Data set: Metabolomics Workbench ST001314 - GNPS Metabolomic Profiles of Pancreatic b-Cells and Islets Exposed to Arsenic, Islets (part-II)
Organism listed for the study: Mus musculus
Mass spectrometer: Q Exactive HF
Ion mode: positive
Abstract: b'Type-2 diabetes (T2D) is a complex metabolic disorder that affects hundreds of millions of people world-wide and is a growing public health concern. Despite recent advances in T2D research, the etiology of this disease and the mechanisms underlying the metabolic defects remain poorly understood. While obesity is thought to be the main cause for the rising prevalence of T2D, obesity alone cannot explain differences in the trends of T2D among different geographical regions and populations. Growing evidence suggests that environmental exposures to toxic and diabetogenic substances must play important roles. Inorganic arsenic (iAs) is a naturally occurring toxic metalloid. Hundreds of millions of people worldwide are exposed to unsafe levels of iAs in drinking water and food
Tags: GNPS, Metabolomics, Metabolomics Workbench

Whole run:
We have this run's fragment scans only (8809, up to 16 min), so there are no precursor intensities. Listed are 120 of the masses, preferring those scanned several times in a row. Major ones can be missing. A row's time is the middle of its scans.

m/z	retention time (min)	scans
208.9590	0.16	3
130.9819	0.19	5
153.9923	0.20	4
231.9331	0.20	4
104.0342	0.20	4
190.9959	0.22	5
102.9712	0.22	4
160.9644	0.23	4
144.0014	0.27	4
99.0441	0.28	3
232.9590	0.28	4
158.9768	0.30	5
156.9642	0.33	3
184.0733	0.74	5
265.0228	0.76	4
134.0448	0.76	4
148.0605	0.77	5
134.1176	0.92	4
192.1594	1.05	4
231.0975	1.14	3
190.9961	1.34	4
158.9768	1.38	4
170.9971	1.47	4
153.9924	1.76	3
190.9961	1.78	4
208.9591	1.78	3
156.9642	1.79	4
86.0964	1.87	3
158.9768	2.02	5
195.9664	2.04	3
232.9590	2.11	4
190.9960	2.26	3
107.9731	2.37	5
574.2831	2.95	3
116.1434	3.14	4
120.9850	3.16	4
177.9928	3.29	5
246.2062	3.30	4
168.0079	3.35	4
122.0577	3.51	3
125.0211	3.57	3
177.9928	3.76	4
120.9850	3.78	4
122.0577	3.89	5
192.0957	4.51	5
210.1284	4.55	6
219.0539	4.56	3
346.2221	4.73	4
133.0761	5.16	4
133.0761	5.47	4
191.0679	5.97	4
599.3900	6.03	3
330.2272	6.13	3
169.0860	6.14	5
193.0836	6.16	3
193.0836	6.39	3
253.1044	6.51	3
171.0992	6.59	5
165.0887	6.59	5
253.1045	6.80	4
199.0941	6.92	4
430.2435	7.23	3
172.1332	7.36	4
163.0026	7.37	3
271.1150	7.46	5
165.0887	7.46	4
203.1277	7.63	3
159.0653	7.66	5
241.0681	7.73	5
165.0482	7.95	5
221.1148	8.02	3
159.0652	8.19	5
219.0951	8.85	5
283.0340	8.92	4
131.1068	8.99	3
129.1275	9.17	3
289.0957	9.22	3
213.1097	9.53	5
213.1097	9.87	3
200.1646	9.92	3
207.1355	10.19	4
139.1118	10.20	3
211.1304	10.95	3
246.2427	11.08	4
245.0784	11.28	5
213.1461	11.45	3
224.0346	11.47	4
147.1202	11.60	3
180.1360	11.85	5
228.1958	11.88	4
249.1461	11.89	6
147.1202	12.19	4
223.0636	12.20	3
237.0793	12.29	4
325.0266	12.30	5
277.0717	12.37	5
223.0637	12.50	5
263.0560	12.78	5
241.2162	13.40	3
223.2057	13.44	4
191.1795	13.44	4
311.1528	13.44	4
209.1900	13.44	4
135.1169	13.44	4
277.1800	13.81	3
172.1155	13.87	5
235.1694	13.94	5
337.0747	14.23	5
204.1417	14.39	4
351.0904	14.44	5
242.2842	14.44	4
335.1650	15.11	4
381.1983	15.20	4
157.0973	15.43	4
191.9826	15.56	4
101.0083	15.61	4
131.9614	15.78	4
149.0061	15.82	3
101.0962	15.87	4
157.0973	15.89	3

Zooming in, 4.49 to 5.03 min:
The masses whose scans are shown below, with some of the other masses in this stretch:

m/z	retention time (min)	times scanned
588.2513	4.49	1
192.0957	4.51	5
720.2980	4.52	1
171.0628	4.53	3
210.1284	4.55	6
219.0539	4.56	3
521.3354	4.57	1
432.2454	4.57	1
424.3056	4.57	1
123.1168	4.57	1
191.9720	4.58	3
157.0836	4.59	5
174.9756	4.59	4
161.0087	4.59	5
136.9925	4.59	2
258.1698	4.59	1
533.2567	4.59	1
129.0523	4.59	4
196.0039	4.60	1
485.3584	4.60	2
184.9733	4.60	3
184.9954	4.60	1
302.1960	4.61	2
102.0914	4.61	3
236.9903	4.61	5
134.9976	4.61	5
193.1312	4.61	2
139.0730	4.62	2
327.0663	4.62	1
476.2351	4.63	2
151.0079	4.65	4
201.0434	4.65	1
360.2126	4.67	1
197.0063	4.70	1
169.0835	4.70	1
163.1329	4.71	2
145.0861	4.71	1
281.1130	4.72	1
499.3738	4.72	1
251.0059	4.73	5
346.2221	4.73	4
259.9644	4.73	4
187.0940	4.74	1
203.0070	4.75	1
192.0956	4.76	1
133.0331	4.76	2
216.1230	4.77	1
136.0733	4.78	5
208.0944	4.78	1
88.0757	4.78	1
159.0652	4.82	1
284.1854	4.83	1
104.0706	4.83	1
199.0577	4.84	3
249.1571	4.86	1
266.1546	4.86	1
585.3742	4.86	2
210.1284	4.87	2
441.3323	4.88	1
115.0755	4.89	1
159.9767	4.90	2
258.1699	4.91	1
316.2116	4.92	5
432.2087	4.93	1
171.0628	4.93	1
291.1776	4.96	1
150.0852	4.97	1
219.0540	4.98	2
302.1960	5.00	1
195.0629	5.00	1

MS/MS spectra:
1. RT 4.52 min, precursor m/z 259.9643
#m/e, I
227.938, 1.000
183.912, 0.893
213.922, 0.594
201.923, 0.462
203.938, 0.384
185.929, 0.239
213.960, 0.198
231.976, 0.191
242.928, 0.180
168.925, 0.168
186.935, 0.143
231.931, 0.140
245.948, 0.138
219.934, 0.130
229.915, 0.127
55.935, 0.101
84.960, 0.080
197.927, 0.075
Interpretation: Likely inorganic or metal-containing ion. Confidence 0.80.

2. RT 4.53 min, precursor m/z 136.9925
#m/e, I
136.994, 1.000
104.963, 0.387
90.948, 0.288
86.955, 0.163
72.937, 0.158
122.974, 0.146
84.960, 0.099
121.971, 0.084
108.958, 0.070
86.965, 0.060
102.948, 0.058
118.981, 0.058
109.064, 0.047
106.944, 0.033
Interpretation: Likely inorganic or metal-containing ion. Confidence 0.80.

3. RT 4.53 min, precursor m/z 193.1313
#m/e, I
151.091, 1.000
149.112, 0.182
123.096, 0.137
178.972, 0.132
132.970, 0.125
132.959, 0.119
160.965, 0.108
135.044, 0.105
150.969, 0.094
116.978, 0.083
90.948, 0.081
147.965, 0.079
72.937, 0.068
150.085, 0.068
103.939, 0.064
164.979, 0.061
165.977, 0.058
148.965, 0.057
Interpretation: Likely inorganic or metal-containing ion. This scan alone may not settle the call. Confidence 0.78.

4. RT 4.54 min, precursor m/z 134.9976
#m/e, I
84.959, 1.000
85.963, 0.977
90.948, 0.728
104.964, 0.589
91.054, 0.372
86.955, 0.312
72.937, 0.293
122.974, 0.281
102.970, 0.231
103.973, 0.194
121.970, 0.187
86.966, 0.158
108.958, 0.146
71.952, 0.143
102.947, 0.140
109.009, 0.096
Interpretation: Likely inorganic or metal-containing ion. Confidence 0.80.

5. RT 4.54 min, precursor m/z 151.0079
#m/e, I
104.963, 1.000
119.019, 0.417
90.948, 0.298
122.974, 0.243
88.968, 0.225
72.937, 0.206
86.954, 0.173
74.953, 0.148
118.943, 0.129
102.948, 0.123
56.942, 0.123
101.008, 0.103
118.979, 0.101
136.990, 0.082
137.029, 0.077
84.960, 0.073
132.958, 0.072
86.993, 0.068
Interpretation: Likely inorganic or metal-containing ion. Confidence 0.80.

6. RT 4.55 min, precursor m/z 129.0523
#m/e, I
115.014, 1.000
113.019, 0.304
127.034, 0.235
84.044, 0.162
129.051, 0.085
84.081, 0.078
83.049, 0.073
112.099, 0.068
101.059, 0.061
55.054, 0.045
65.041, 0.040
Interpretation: Probably not a sample metabolite as such: magnesium adduct ion, MgC6H10Na+. Confidence 0.62.

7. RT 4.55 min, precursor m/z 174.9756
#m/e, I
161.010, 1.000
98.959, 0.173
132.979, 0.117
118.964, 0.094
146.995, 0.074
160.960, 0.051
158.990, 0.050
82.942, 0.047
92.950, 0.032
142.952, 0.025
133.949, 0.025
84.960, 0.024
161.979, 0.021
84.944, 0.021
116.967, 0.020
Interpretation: Likely inorganic or metal-containing ion. Confidence 0.80.

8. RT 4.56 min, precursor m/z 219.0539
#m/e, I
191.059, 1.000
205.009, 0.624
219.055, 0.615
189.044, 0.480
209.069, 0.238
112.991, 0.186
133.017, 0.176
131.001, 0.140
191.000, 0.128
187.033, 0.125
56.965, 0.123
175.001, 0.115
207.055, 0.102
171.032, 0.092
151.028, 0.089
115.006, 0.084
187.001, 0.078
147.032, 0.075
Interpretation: Probably not a sample metabolite as such: calcium adduct ion, CaC7H15O5+. This scan alone may not settle the call. Confidence 0.95.

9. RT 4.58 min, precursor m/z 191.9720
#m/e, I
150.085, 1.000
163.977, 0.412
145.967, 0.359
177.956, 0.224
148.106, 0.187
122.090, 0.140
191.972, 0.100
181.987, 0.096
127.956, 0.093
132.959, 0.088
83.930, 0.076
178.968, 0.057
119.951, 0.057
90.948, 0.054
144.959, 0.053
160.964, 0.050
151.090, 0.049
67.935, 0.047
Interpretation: Likely inorganic or metal-containing ion. Confidence 0.80.

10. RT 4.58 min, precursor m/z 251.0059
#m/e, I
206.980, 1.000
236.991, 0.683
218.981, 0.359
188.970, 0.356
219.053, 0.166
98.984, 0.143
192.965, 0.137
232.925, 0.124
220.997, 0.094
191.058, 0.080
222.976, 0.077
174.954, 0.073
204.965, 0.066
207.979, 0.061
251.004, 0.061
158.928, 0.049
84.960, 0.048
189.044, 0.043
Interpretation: Likely inorganic or metal-containing ion. Confidence 0.80.

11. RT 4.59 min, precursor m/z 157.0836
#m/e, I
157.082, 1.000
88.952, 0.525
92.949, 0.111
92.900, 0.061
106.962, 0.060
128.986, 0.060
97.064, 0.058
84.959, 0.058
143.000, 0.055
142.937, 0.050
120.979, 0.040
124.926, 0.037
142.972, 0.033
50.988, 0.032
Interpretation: Likely inorganic or metal-containing ion. This scan alone may not settle the call. Confidence 0.78.

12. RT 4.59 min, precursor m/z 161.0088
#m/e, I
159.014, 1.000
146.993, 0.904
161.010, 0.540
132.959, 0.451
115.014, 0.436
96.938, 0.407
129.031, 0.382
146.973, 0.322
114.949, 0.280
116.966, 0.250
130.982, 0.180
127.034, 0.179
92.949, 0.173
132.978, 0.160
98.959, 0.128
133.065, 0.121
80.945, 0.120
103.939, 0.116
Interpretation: Losses from the precursor: C2H4 to 132.978. Formula: undetermined. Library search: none.

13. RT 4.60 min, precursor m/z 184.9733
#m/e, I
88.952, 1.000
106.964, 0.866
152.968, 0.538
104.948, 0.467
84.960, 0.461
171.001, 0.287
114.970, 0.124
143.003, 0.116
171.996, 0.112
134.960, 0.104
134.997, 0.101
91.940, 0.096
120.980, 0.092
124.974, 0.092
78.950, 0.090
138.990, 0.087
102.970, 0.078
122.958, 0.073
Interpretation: Likely inorganic or metal-containing ion. Confidence 0.80.

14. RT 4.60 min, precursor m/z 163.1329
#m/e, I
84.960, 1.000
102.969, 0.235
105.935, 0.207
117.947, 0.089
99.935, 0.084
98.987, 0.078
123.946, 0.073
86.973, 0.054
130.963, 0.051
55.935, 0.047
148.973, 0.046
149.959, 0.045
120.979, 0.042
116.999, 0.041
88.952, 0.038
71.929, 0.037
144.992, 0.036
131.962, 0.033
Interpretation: Likely inorganic or metal-containing ion. Confidence 0.80.

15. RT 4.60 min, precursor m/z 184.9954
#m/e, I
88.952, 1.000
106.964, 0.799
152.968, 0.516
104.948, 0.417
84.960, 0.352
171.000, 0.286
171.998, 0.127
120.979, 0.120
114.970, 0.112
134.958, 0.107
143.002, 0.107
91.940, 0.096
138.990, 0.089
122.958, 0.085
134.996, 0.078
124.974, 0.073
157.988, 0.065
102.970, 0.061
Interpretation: Likely inorganic or metal-containing ion. Confidence 0.80.

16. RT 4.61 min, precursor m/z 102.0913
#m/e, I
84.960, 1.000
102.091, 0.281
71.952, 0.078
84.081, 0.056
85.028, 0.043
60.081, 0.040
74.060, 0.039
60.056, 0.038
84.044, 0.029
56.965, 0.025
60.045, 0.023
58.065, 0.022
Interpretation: Ion formula probably C5H12NO+. May be an in-source fragment. Much of the strong signal is not assigned to this ion.

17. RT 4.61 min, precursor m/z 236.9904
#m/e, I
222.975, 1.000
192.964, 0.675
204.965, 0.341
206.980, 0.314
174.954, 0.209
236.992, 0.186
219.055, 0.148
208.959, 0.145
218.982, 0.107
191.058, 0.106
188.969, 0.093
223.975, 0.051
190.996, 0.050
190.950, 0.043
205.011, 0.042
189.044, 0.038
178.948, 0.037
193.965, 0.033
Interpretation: Likely inorganic or metal-containing ion. Confidence 0.80.

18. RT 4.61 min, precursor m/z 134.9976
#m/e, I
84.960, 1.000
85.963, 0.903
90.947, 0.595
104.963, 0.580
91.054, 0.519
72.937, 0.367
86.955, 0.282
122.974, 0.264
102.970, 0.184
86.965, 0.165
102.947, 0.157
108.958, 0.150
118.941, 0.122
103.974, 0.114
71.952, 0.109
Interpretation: Likely inorganic or metal-containing ion. Confidence 0.80.

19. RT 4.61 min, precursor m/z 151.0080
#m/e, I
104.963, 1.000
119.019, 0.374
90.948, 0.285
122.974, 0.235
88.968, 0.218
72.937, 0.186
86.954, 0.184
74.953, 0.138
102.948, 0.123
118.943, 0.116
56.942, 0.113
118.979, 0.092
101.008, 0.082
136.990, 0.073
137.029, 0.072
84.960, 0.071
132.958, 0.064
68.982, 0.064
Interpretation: Likely inorganic or metal-containing ion. Confidence 0.80.

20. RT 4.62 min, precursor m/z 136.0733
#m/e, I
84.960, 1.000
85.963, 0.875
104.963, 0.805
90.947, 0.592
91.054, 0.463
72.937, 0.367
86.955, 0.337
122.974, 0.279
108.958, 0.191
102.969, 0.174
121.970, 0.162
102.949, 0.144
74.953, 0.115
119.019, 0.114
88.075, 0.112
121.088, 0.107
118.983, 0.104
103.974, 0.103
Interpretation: Likely inorganic or metal-containing ion. Confidence 0.80.

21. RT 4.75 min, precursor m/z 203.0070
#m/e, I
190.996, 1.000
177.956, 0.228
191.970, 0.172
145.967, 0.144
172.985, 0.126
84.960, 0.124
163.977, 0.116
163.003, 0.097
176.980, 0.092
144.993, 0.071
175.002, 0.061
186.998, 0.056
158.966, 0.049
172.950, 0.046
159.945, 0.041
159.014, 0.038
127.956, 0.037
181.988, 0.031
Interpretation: Likely inorganic or metal-containing ion. Confidence 0.80.

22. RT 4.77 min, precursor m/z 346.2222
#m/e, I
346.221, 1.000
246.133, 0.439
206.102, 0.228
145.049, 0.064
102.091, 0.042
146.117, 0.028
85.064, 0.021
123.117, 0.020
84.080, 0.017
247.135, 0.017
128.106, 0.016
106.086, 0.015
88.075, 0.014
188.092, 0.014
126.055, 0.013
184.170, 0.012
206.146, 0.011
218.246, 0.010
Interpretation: Likely formula C17H31NO6 ([M+H]+, ion C17H32NO6+). Confidence 0.96.
Fragment ions:
346.221 precursor
246.133 C11H20NO5+
206.102 C8H16NO5+
146.117 C7H16NO2+
145.049 C6H9O4+
123.117 C9H15+
102.091 C5H12NO+
85.064 C5H9O+
Chance of each structure for C17H31NO6 [M+H]+:
CC1(C)CC(O)CC(C)(C)N1CCOC(=O)CCC(=O)OCCO (in silico): 16%
COC(=O)CC(OCCN1C(C)(C)CC(O)CC1(C)C)C(=O)OC: 5%
other: 79%

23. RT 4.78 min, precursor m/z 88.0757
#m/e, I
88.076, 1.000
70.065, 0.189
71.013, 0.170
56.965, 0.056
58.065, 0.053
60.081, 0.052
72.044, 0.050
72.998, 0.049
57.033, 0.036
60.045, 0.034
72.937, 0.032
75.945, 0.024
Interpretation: Likely formula C4H9NO ([M+H]+, ion C4H10NO+). Confidence 0.99.
Fragment ions:
88.076 precursor
72.044 C3H6NO+
70.065 C4H8N+
60.081 C3H10N+
60.045 C2H6NO+
58.065 C3H8N+
57.033 C3H5O+
Chance of each structure for C4H9NO [M+H]+:
Dimethylacetamide, CC(=O)N(C)C: 31%
Isobutyramide, CC(C)C(N)=O: 6%
other: 63%

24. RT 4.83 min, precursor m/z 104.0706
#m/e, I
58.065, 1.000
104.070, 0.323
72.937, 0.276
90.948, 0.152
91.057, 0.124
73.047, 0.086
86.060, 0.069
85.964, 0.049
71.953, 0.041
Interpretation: Likely formula C4H9NO2 ([M+H]+, ion C4H10NO2+). Confidence 1.00. Likely class: Carboxylic acids and derivatives.
Fragment ions:
104.070 precursor
86.060 C4H8NO+
58.065 C3H8N+
Chance of each structure for C4H9NO2 [M+H]+:
2-aminobutyric acid, CCC(N)C(=O)O: 34%
Dimethylglycine, CN(C)CC(=O)O: 6%
2-hydroxy-N,N-dimethylacetamide, CN(C)C(=O)CO: 4%
other: 56%

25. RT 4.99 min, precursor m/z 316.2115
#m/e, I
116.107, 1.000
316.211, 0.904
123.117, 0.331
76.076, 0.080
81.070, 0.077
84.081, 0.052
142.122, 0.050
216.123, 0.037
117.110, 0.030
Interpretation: Likely formula C16H29NO5 ([M+H]+, ion C16H30NO5+). Confidence 1.00.
Fragment ions:
316.211 precursor
142.122 C8H16NO+
123.117 C9H15+
116.107 C6H14NO+
84.081 C5H10N+
81.070 C6H9+
76.076 C3H10NO+
Chance of each structure for C16H29NO5 [M+H]+:
CCCON1C(C)(C)CC(OC(=O)CCC(=O)O)CC1(C)C: 7%
COCCN1C(C)(C)CC(OC(=O)CCC(=O)O)CC1(C)C (in silico): 6%
other: 87%

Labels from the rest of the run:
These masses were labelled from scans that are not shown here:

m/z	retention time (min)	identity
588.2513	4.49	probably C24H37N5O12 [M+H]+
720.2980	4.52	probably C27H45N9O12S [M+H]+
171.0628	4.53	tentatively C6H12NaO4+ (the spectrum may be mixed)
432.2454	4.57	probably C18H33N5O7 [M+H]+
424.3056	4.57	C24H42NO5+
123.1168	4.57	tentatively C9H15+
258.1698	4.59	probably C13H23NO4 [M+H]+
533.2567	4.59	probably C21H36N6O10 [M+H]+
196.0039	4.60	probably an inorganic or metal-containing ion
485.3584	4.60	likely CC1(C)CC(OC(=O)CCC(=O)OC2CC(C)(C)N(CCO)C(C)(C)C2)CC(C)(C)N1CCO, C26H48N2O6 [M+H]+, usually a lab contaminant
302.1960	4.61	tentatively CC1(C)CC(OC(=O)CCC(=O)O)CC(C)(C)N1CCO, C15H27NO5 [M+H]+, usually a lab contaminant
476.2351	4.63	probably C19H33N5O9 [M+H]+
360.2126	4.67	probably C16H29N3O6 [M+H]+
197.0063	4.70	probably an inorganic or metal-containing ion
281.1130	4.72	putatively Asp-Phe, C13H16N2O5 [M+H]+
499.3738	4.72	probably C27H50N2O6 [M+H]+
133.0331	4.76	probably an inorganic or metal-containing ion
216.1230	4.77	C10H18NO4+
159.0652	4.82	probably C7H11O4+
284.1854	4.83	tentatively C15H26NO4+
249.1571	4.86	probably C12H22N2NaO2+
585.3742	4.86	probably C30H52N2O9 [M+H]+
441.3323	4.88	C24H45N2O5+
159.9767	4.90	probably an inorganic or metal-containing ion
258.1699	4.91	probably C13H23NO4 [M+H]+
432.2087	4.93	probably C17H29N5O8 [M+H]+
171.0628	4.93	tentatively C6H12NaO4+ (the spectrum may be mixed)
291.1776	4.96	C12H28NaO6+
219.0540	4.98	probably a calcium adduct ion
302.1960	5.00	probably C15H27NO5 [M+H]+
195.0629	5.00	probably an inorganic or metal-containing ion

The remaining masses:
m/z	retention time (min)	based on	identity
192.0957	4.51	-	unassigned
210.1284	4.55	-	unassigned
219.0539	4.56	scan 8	probably a calcium adduct ion
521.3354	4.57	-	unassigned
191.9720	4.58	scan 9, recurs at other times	probably an inorganic or metal-containing ion (perhaps background, or a peak's tail)
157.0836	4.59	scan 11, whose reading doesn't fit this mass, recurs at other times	unassigned (perhaps background, or a peak's tail)
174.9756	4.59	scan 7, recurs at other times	probably an inorganic or metal-containing ion (perhaps background, or a peak's tail)
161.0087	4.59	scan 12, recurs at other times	unassigned (perhaps background, or a peak's tail)
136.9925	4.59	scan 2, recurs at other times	probably an inorganic or metal-containing ion (perhaps background, or a peak's tail)
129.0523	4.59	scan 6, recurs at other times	probably a magnesium adduct ion (perhaps background, or a peak's tail)
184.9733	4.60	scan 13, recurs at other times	probably an inorganic or metal-containing ion (perhaps background, or a peak's tail)
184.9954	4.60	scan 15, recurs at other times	probably an inorganic or metal-containing ion (perhaps background, or a peak's tail)
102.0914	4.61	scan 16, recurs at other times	tentatively C5H12NO+ (the spectrum may be mixed) (perhaps background, or a peak's tail)
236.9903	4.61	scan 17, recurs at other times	probably an inorganic or metal-containing ion (perhaps background, or a peak's tail)
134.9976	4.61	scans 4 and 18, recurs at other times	probably an inorganic or metal-containing ion (perhaps background, or a peak's tail)
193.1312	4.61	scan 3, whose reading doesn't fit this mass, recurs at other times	unassigned (perhaps background, or a peak's tail)
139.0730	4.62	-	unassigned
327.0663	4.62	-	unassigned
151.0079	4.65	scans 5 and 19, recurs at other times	probably an inorganic or metal-containing ion (perhaps background, or a peak's tail)
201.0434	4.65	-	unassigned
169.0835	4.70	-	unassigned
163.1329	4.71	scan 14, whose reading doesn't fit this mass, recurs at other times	unassigned (perhaps background, or a peak's tail)
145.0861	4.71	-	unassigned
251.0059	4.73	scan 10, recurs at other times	probably an inorganic or metal-containing ion (perhaps background, or a peak's tail)
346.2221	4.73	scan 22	probably C17H31NO6 [M+H]+
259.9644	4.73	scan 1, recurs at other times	probably an inorganic or metal-containing ion (perhaps background, or a peak's tail)
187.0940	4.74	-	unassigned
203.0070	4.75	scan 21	probably an inorganic or metal-containing ion
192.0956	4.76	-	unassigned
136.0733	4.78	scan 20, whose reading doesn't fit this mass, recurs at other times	unassigned (perhaps background, or a peak's tail)
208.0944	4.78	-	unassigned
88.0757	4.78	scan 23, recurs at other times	probably C4H9NO [M+H]+ (perhaps background, or a peak's tail)
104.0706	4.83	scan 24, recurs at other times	probably C4H9NO2 [M+H]+ (perhaps background, or a peak's tail)
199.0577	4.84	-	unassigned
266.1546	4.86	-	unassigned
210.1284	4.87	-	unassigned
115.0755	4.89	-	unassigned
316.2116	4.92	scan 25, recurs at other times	probably C16H29NO5 [M+H]+ (perhaps background, or a peak's tail)
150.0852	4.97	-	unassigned